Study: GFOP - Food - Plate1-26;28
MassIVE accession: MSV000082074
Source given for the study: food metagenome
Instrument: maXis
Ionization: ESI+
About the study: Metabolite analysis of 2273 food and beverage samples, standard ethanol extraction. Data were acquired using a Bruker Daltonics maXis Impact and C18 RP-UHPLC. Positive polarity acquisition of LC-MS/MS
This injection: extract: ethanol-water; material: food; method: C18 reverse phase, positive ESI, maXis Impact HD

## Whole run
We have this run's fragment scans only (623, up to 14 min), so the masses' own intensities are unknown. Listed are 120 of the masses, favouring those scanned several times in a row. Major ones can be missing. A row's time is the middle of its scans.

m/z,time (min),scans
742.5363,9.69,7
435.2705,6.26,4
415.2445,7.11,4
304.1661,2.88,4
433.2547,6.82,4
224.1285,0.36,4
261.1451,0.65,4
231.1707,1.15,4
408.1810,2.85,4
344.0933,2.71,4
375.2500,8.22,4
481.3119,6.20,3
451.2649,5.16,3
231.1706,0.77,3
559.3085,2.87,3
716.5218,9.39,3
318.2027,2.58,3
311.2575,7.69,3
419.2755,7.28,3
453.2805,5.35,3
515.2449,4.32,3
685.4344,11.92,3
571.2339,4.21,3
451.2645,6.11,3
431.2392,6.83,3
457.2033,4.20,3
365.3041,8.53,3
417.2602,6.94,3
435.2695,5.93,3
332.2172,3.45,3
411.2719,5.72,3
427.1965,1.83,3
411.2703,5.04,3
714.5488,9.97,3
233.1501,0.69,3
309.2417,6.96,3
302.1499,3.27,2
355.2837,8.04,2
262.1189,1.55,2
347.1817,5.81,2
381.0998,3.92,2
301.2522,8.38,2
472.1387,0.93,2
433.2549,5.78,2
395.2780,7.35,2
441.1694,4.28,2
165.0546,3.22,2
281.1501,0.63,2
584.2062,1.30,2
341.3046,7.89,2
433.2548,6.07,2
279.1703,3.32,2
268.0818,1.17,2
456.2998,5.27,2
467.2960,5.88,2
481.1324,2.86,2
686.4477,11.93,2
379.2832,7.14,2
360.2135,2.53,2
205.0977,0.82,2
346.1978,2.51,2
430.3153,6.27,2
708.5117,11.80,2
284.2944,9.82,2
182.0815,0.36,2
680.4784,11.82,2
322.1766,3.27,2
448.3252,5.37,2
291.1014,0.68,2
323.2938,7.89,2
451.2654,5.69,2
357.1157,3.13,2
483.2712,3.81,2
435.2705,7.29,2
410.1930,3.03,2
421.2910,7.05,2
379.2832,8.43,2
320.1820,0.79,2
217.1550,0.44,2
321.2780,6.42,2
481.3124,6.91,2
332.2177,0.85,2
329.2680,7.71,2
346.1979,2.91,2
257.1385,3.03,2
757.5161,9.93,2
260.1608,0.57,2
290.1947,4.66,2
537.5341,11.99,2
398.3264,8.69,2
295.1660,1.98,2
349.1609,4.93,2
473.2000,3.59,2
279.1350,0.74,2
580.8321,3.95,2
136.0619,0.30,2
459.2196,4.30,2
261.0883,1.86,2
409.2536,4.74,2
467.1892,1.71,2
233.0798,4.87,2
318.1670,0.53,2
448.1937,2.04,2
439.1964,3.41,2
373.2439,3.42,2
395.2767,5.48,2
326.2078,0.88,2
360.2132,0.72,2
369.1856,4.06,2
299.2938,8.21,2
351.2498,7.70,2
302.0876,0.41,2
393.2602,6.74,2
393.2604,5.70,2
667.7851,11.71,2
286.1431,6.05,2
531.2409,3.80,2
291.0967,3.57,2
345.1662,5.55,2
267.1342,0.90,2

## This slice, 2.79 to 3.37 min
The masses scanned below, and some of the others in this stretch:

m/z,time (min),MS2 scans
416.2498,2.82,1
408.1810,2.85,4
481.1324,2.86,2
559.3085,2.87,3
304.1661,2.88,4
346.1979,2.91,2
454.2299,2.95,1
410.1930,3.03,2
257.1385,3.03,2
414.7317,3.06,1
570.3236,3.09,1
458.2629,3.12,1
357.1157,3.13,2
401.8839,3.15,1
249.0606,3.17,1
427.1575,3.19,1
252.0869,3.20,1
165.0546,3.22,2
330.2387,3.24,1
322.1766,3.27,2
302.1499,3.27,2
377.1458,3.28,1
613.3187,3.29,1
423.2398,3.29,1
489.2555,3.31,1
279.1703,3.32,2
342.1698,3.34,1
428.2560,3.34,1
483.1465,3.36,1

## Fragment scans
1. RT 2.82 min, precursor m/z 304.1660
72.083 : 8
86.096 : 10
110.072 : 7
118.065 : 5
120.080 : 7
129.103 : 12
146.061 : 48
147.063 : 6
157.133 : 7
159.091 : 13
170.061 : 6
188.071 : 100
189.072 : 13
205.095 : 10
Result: [M+H]+ of C16H21N3O3; a weak lead is Val-trp, CC(C)C(N)C(=O)NC(Cc1c[nH]c2ccccc12)C(=O)O or something close to it.
Peaks:
205.095 C11H13N2O2+
188.071 C11H10NO2+
170.061 C11H8NO+
159.091 C10H11N2+
157.133 C8H17N2O+
146.061 C9H8NO+
129.103 C6H13N2O+
120.080 C8H10N+
118.065 C8H8N+
110.072 C5H8N3+
86.096 C5H12N+

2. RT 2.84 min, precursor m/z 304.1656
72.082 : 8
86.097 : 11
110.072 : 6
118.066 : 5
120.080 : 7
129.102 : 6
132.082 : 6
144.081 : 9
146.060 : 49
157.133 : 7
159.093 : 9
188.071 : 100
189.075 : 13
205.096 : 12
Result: [M+H]+ of C16H21N3O3; a weak lead is Val-trp, CC(C)C(N)C(=O)NC(Cc1c[nH]c2ccccc12)C(=O)O or something close to it. Likely class: Carboxylic acids and derivatives.
Peaks:
205.096 C11H13N2O2+
188.071 C11H10NO2+
159.093 C10H11N2+
157.133 C8H17N2O+
146.060 C9H8NO+
144.081 C10H10N+
132.082 C9H10N+
129.102 C6H13N2O+
120.080 C8H10N+
118.066 C8H8N+
110.072 C5H8N3+
86.097 C5H12N+
72.082 C4H10N+

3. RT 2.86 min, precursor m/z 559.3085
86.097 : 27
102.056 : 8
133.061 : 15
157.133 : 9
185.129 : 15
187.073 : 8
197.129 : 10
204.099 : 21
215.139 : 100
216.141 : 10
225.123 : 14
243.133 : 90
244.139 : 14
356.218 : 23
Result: Ion C24H43N6O9+, likely [M+H]+ of C24H42N6O9; structure open. Likely class: Carboxylic acids and derivatives.
Peaks:
356.218 C17H30N3O5+
225.123 C11H17N2O3+
215.139 C10H19N2O3+
204.099 C7H14N3O4+
197.129 C10H17N2O2+
185.129 C9H17N2O2+
157.133 C8H17N2O+
133.061 C4H9N2O3+
102.056 C4H8NO2+
86.097 C5H12N+

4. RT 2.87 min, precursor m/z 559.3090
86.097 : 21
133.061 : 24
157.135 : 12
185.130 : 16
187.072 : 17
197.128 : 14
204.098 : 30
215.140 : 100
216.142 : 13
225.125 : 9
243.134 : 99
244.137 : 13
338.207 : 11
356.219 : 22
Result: Ion C24H43N6O9+, likely [M+H]+ of C24H42N6O9; structure open.
Peaks:
225.125 C11H17N2O3+
215.140 C10H19N2O3+
204.098 C7H14N3O4+
197.128 C10H17N2O2+
185.130 C9H17N2O2+
157.135 C8H17N2O+
133.061 C4H9N2O3+
86.097 C5H12N+

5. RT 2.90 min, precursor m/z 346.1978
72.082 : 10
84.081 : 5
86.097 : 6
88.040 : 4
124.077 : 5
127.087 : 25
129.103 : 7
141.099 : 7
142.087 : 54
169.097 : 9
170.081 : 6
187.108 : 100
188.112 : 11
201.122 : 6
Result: [M+H]+ of C15H27N3O6; a weak lead is Asp-Val-Leu, CC(C)CC(NC(=O)C(NC(=O)C(N)CC(=O)O)C(C)C)C(=O)O or something close to it.
Ranked candidates for C15H27N3O6 [M+H]+:
Asp-Val-Leu, CC(C)CC(NC(=O)C(NC(=O)C(N)CC(=O)O)C(C)C)C(=O)O, p=14%
Asp-Val-Ile, CCC(C)C(NC(=O)C(NC(=O)C(N)CC(=O)O)C(C)C)C(=O)O, p=8%
not listed, p=78%
Peaks:
201.122 C9H17N2O3+
187.108 C8H15N2O3+
170.081 C8H12NO3+
169.097 C8H13N2O2+
142.087 C7H12NO2+
129.103 C6H13N2O+
127.087 C6H11N2O+
124.077 C7H10NO+
88.040 C3H6NO2+
86.097 C5H12N+
84.081 C5H10N+
72.082 C4H10N+

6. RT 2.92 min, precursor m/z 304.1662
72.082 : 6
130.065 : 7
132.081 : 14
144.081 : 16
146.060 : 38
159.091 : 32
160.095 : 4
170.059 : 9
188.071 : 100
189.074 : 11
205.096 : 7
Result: [M+H]+ of C16H21N3O3; a weak lead is Val-trp, CC(C)C(N)C(=O)NC(Cc1c[nH]c2ccccc12)C(=O)O or something close to it.
Peaks:
205.096 C11H13N2O2+
188.071 C11H10NO2+
170.059 C11H8NO+
159.091 C10H11N2+
146.060 C9H8NO+
144.081 C10H10N+
132.081 C9H10N+
130.065 C9H8N+
72.082 C4H10N+

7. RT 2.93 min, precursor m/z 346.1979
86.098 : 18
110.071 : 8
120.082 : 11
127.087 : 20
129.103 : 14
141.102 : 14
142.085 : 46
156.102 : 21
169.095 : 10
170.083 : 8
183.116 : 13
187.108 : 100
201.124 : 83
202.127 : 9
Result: Ion C15H28N3O6+, likely [M+H]+ of C15H27N3O6; structure open.
Peaks:
201.124 C9H17N2O3+
187.108 C8H15N2O3+
183.116 C14H15+
170.083 C8H12NO3+
169.095 C8H13N2O2+
156.102 C8H14NO2+
142.085 C7H12NO2+
141.102 C7H13N2O+
129.103 C6H13N2O+
127.087 C6H11N2O+
120.082 C8H10N+
110.071 C5H8N3+
86.098 C5H12N+

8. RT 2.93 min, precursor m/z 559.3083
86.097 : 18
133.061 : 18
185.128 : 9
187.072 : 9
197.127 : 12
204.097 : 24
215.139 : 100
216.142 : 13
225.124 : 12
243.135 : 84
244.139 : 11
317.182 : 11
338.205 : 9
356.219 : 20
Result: Ion C24H43N6O9+, likely [M+H]+ of C24H42N6O9; structure open.
Peaks:
317.182 C13H25N4O5+
225.124 C11H17N2O3+
215.139 C10H19N2O3+
204.097 C7H14N3O4+
197.127 C10H17N2O2+
185.128 C9H17N2O2+
133.061 C4H9N2O3+
86.097 C5H12N+

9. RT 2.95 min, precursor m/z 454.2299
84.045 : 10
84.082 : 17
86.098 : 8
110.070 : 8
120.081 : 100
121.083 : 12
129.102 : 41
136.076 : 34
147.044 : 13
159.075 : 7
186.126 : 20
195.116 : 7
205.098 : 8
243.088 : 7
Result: By mass alone: 120.081 C8H10N+, 86.098 C5H12N+, 84.082 C5H10N+, 84.045 C4H6NO+. Often a marker: 120.081 (phenylalanine immonium), 84.082 (lysine or pipecolate immonium); isomers are possible. Formula: undetermined. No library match.

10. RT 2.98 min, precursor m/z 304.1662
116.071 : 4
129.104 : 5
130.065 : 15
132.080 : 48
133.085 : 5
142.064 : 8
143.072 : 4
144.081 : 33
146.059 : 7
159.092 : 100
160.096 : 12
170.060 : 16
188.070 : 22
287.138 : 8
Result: Likely tryptophylvaline, CC(C)C(NC(=O)C(N)Cc1c[nH]c2ccccc12)C(=O)O or a close isomer (C16H21N3O3, [M+H]+). Likely class: Carboxylic acids and derivatives.
Peaks:
287.138 C16H19N2O3+
188.070 C11H10NO2+
170.060 C11H8NO+
159.092 C10H11N2+
146.059 C9H8NO+
144.081 C10H10N+
143.072 C7H11O3+
142.064 C10H8N+
132.080 C9H10N+
130.065 C9H8N+
116.071 C5H10NO2+

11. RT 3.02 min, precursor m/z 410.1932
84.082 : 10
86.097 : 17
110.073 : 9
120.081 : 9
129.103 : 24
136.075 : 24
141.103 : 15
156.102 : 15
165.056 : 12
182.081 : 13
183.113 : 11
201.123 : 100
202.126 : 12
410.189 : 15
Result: Ion C19H28N3O7+, likely [M+H]+ of C19H27N3O7; structure open.
Peaks:
410.189 precursor
201.123 C9H17N2O3+
183.113 C9H15N2O2+
182.081 C9H12NO3+
156.102 C8H14NO2+
141.103 C7H13N2O+
136.075 C8H10NO+
129.103 C6H13N2O+
120.081 C8H10N+
86.097 C5H12N+
84.082 C5H10N+

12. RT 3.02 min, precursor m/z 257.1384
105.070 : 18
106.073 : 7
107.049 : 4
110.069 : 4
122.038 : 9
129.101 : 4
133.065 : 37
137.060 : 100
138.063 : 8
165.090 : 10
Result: Ion C13H21O5+, likely [M+H]+ of C13H20O5; structure open.
Ranked candidates for C13H20O5 [M+H]+:
2-[4-(3-Hydroxypropyl)-2-methoxyphenoxy]-1,3-propanediol, COc1cc(CCCO)ccc1OC(CO)CO, p=50%
not listed, p=50%
Peaks:
165.090 C10H13O2+
137.060 C8H9O2+
133.065 C9H9O+
107.049 C7H7O+
105.070 C8H9+

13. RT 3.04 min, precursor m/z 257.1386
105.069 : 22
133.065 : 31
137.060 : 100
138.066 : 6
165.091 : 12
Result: [M+H]+ of C13H20O5; best candidate, uncertain: 2-[4-(3-Hydroxypropyl)-2-methoxyphenoxy]-1,3-propanediol, COc1cc(CCCO)ccc1OC(CO)CO.
Ranked candidates for C13H20O5 [M+H]+:
2-[4-(3-Hydroxypropyl)-2-methoxyphenoxy]-1,3-propanediol, COc1cc(CCCO)ccc1OC(CO)CO, p=63%
not listed, p=37%
Peaks:
165.091 C10H13O2+
137.060 C8H9O2+
133.065 C9H9O+
105.069 C8H9+

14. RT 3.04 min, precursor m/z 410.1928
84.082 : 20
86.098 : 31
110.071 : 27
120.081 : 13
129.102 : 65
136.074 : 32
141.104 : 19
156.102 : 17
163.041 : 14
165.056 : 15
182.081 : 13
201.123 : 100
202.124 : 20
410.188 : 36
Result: [M+H]+ of C19H27N3O7; a weak lead is Leu-Asp-Tyr, CC(C)CC(N)C(=O)NC(CC(=O)O)C(=O)NC(Cc1ccc(O)cc1)C(=O)O or something close to it.
Peaks:
410.188 precursor
201.123 C9H17N2O3+
182.081 C9H12NO3+
165.056 C9H9O3+
163.041 C9H7O3+
156.102 C8H14NO2+
141.104 C7H13N2O+
136.074 C8H10NO+
129.102 C6H13N2O+
120.081 C8H10N+
110.071 C5H8N3+
86.098 C5H12N+
84.082 C5H10N+

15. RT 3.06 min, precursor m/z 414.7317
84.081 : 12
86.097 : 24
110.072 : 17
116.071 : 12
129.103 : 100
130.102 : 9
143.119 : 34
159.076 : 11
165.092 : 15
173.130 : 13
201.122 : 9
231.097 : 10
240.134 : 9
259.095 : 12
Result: By mass alone: 116.071 C5H10NO2+, 86.097 C5H12N+, 84.081 C5H10N+. Often a marker: 86.097 (leucine or isoleucine immonium); isomers are possible. Formula: undetermined. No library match.

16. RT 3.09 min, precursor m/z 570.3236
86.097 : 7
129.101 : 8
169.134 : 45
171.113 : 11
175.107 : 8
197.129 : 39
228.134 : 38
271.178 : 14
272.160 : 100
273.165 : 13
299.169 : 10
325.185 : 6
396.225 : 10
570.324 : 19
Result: Ion C25H44N7O8+, likely [M+H]+ of C25H43N7O8; structure open. A better scan would help confirm this.
Peaks:
570.324 precursor
228.134 C10H18N3O3+
197.129 C10H17N2O2+
175.107 C7H15N2O3+
171.113 C8H15N2O2+
169.134 C9H17N2O+
129.101 C6H13N2O+
86.097 C5H12N+

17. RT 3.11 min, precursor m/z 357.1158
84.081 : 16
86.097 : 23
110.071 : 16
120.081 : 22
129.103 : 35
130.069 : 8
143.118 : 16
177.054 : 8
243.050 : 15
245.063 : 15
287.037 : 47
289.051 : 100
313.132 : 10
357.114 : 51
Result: By mass alone: 86.097 C5H12N+, 84.081 C5H10N+. Often a marker: 86.097 (leucine or isoleucine immonium), 84.081 (lysine or pipecolate immonium); isomers are possible. Formula: undetermined. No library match.

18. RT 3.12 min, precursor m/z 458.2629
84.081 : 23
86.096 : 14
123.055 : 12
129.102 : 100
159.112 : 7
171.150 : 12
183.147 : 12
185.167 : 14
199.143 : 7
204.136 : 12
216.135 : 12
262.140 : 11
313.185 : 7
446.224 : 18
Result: Ion formula probably C25H36N3O5+. This spectrum alone may not be enough to confirm it.
Peaks:
262.140 C10H20N3O5+
216.135 C9H18N3O3+
199.143 C10H19N2O2+
185.167 C10H21N2O+
183.147 C10H19N2O+
171.150 C9H19N2O+
159.112 C7H15N2O2+
129.102 C6H13N2O+
123.055 C6H7N2O+
86.096 C5H12N+
84.081 C5H10N+

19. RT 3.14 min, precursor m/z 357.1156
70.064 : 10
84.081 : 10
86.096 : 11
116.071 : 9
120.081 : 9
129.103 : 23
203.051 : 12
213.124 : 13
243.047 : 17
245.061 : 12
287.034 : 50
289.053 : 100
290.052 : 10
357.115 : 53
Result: Neutral losses: C5H8 to 289.053. By mass alone: 116.071 C5H10NO2+, 86.096 C5H12N+, 84.081 C5H10N+, 70.064 C4H8N+. Formula: undetermined. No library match.

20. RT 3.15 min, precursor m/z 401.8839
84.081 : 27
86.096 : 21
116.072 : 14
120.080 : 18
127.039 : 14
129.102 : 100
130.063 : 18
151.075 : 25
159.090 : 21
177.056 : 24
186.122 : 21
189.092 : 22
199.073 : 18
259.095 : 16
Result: By mass alone: 116.072 C5H10NO2+, 86.096 C5H12N+, 84.081 C5H10N+. Often a marker: 86.096 (leucine or isoleucine immonium), 84.081 (lysine or pipecolate immonium); isomers are possible. Formula: undetermined. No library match.

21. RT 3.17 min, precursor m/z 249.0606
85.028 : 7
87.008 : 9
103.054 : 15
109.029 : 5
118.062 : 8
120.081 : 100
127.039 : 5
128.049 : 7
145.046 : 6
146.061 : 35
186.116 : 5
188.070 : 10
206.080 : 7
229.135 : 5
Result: By mass alone: 103.054 C8H7+, 87.008 C3H3O3+. Formula: undetermined. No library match.

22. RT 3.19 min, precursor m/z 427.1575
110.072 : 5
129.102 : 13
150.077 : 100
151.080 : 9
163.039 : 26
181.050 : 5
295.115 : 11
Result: Ion C16H23N6O8+, likely [M+H]+ of C16H22N6O8; structure open.
Ranked candidates for C16H22N6O8 [M+H]+:
CC(O)C(NC(=O)N(C)c1ncnc2c1ncn2C1OC(CO)C(O)C1O)C(=O)O, p=51%
CN(C(=O)NC1OCC(O)C1O)c1ncnc2c1ncn2C1OC(CO)C(O)C1O, p=3%
not listed, p=46%
Peaks:
295.115 C11H15N6O4+
163.039 C9H7O3+
129.102 C6H13N2O+
110.072 C5H8N3+

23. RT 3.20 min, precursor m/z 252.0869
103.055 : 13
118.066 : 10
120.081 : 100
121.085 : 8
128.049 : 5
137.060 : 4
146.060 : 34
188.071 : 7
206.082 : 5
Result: [M+H]+ of C12H13NO5; best candidate, uncertain: n-carboxyacetyl-d-phenylalanine, O=C(O)CC(=O)NC(Cc1ccccc1)C(=O)O.
Ranked candidates for C12H13NO5 [M+H]+:
n-carboxyacetyl-d-phenylalanine, O=C(O)CC(=O)NC(Cc1ccccc1)C(=O)O, p=52%
not listed, p=48%
Peaks:
206.082 C11H12NO3+
188.071 C11H10NO2+
146.060 C9H8NO+
137.060 C8H9O2+
128.049 C9H6N+
120.081 C8H10N+
118.066 C8H8N+
103.055 C8H7+

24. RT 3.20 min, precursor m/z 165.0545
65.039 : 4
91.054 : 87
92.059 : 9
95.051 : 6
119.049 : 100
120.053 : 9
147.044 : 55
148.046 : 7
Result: Composition C9H9O3+; not identified further.
Peaks:
147.044 C9H7O2+
119.049 C8H7O+
95.051 C6H7O+
91.054 C7H7+
65.039 C5H5+

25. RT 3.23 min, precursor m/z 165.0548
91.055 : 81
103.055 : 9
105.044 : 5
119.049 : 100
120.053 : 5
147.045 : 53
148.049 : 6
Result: Composition C9H9O3+; not identified further. Likely class: Cinnamic acids and derivatives.
Peaks:
147.045 C9H7O2+
119.049 C8H7O+
103.055 C8H7+
91.055 C7H7+

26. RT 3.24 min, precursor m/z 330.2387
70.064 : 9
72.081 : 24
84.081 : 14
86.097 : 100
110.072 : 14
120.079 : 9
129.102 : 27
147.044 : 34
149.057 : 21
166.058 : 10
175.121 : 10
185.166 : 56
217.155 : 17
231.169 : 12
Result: Ion formula probably C16H32N3O4+.
Ranked candidates for C16H31N3O4 [M+H]+:
Leu-Val-Val, CC(C)CC(N)C(=O)NC(C(=O)NC(C(=O)O)C(C)C)C(C)C, p=22%
Ile-Val-Val, CCC(C)C(N)C(=O)NC(C(=O)NC(C(=O)O)C(C)C)C(C)C, p=7%
Val-Ile-Val, CCC(C)C(NC(=O)C(N)C(C)C)C(=O)NC(C(=O)O)C(C)C, p=7%
not listed, p=64%
Peaks:
231.169 C11H23N2O3+
217.155 C10H21N2O3+
185.166 C10H21N2O+
149.057 C4H9N2O4+
147.044 C9H7O2+
129.102 C6H13N2O+
120.079 C8H10N+
110.072 C5H8N3+
86.097 C5H12N+
84.081 C5H10N+
72.081 C4H10N+
70.064 C4H8N+

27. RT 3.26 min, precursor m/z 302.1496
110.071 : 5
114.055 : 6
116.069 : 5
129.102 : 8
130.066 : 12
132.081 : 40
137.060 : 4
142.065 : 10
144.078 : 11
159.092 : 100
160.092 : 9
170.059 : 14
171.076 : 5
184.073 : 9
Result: Likely trp-pro, NC(Cc1c[nH]c2ccccc12)C(=O)N1CCCC1C(=O)O or a close isomer (C16H19N3O3, [M+H]+).
Peaks:
171.076 C7H11N2O3+
170.059 C11H8NO+
159.092 C10H11N2+
142.065 C10H8N+
137.060 C8H9O2+
132.081 C9H10N+
130.066 C9H8N+
129.102 C6H13N2O+
116.069 C5H10NO2+
114.055 C5H8NO2+
110.071 C5H8N3+

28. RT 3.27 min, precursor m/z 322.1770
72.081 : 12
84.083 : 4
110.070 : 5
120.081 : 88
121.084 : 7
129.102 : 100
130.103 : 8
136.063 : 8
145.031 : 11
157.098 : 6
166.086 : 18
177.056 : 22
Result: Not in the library, but it fragments like Valylphenylalanine (CC(C)C(N)C(=O)NC(Cc1ccccc1)C(=O)O) offset by +57.0215 = +C2H3NO. 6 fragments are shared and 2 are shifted. So [M+H]+ of C16H23N3O4. The formula is firmer than the structure.
Peaks:
166.086 C9H12NO2+
129.102 C6H13N2O+
120.081 C8H10N+
72.081 C4H10N+

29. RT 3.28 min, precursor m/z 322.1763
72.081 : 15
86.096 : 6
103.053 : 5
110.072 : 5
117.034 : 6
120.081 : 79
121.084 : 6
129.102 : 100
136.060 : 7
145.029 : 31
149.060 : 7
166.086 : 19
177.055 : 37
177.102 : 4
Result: Ion C16H24N3O4+, likely [M+H]+ of C16H23N3O4; structure open.
Peaks:
177.102 C10H13N2O+
177.055 C10H9O3+
166.086 C9H12NO2+
149.060 C9H9O2+
145.029 C9H5O2+
136.060 C4H10NO4+
129.102 C6H13N2O+
120.081 C8H10N+
117.034 C8H5O+
110.072 C5H8N3+
103.053 C8H7+
86.096 C5H12N+
72.081 C4H10N+

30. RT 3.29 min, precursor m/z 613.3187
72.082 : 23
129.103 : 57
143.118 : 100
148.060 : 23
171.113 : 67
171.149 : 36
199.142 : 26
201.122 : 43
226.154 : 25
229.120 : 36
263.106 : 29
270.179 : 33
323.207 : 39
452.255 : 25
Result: By mass alone: 72.082 C4H10N+. Formula: undetermined. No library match.

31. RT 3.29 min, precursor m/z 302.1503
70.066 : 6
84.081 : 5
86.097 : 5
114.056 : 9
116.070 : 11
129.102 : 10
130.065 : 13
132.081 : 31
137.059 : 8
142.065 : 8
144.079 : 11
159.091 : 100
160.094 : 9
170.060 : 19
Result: Likely trp-pro, NC(Cc1c[nH]c2ccccc12)C(=O)N1CCCC1C(=O)O or a close isomer (C16H19N3O3, [M+H]+).
Peaks:
170.060 C11H8NO+
159.091 C10H11N2+
144.079 C10H10N+
142.065 C10H8N+
137.059 C8H9O2+
132.081 C9H10N+
130.065 C9H8N+
129.102 C6H13N2O+
116.070 C5H10NO2+
114.056 C5H8NO2+
86.097 C5H12N+
84.081 C5H10N+
70.066 C4H8N+

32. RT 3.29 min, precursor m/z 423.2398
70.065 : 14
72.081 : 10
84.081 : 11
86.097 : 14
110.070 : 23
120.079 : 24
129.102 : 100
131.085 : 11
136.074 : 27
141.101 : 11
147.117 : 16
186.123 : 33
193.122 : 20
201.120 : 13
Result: By mass alone: 86.097 C5H12N+, 84.081 C5H10N+, 72.081 C4H10N+, 70.065 C4H8N+. Candidate ion formulas, none certain: C24H31N4O3+ 0.08. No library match.

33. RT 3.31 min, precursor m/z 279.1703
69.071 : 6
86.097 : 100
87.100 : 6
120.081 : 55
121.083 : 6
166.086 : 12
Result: Putatively H-Leu-Phe-OH (C15H22N2O3, [M+H]+): CC(C)CC(N)C(=O)NC(Cc1ccccc1)C(=O)O Isomers are not excluded.
Peaks:
166.086 C9H12NO2+
120.081 C8H10N+
86.097 C5H12N+
69.071 C5H9+

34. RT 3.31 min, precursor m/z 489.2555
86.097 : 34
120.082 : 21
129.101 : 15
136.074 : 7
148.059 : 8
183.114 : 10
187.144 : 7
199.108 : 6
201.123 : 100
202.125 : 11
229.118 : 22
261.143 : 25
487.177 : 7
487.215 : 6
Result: By mass alone: 86.097 C5H12N+. Often a marker: 86.097 (leucine or isoleucine immonium); isomers are possible. Formula: undetermined. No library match.

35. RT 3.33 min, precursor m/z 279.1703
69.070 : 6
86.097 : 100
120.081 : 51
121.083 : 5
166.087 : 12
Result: Level 2: H-Leu-Phe-OH | C15H22N2O3 | [M+H]+ | C(c1ccccc1)C(NC(=O)C(N)CC(C)C)C(=O)O No standard was run, so an isomer is possible.
Peaks:
166.087 C9H12NO2+
120.081 C8H10N+
86.097 C5H12N+
69.070 C5H9+

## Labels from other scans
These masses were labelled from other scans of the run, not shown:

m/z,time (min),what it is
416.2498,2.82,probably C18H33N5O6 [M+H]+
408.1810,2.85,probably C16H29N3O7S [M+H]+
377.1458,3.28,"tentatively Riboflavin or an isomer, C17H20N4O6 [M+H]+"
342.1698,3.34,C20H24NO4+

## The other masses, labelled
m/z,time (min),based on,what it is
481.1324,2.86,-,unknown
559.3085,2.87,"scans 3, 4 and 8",probably C24H42N6O9 [M+H]+
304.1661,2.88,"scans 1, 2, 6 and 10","likely tryptophylvaline or an isomer, C16H21N3O3 [M+H]+"
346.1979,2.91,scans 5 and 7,"tentatively Asp-Val-Leu or an isomer, C15H27N3O6 [M+H]+"
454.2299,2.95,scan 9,unknown
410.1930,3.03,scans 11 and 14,"tentatively Leu-Asp-Tyr or an isomer, C19H27N3O7 [M+H]+"
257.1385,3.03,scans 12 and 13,"tentatively 2-[4-(3-Hydroxypropyl)-2-methoxyphenoxy]-1,3-propanediol, C13H20O5 [M+H]+"
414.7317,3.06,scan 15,unknown
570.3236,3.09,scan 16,probably C25H43N7O8 [M+H]+
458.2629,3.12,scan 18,tentatively C25H36N3O5+
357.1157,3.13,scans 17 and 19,unknown
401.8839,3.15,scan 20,unknown
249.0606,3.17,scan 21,unknown
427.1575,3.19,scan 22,probably C16H22N6O8 [M+H]+
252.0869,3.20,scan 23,"tentatively n-carboxyacetyl-d-phenylalanine, C12H13NO5 [M+H]+"
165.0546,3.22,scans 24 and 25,C9H9O3+
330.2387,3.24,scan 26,tentatively C16H32N3O4+
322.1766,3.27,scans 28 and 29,probably C16H23N3O4 [M+H]+
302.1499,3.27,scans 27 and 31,"likely trp-pro or an isomer, C16H19N3O3 [M+H]+"
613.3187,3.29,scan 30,unknown
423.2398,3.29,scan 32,unknown
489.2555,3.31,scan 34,unknown
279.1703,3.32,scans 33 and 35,"putatively H-Leu-Phe-OH or an isomer, C15H22N2O3 [M+H]+"
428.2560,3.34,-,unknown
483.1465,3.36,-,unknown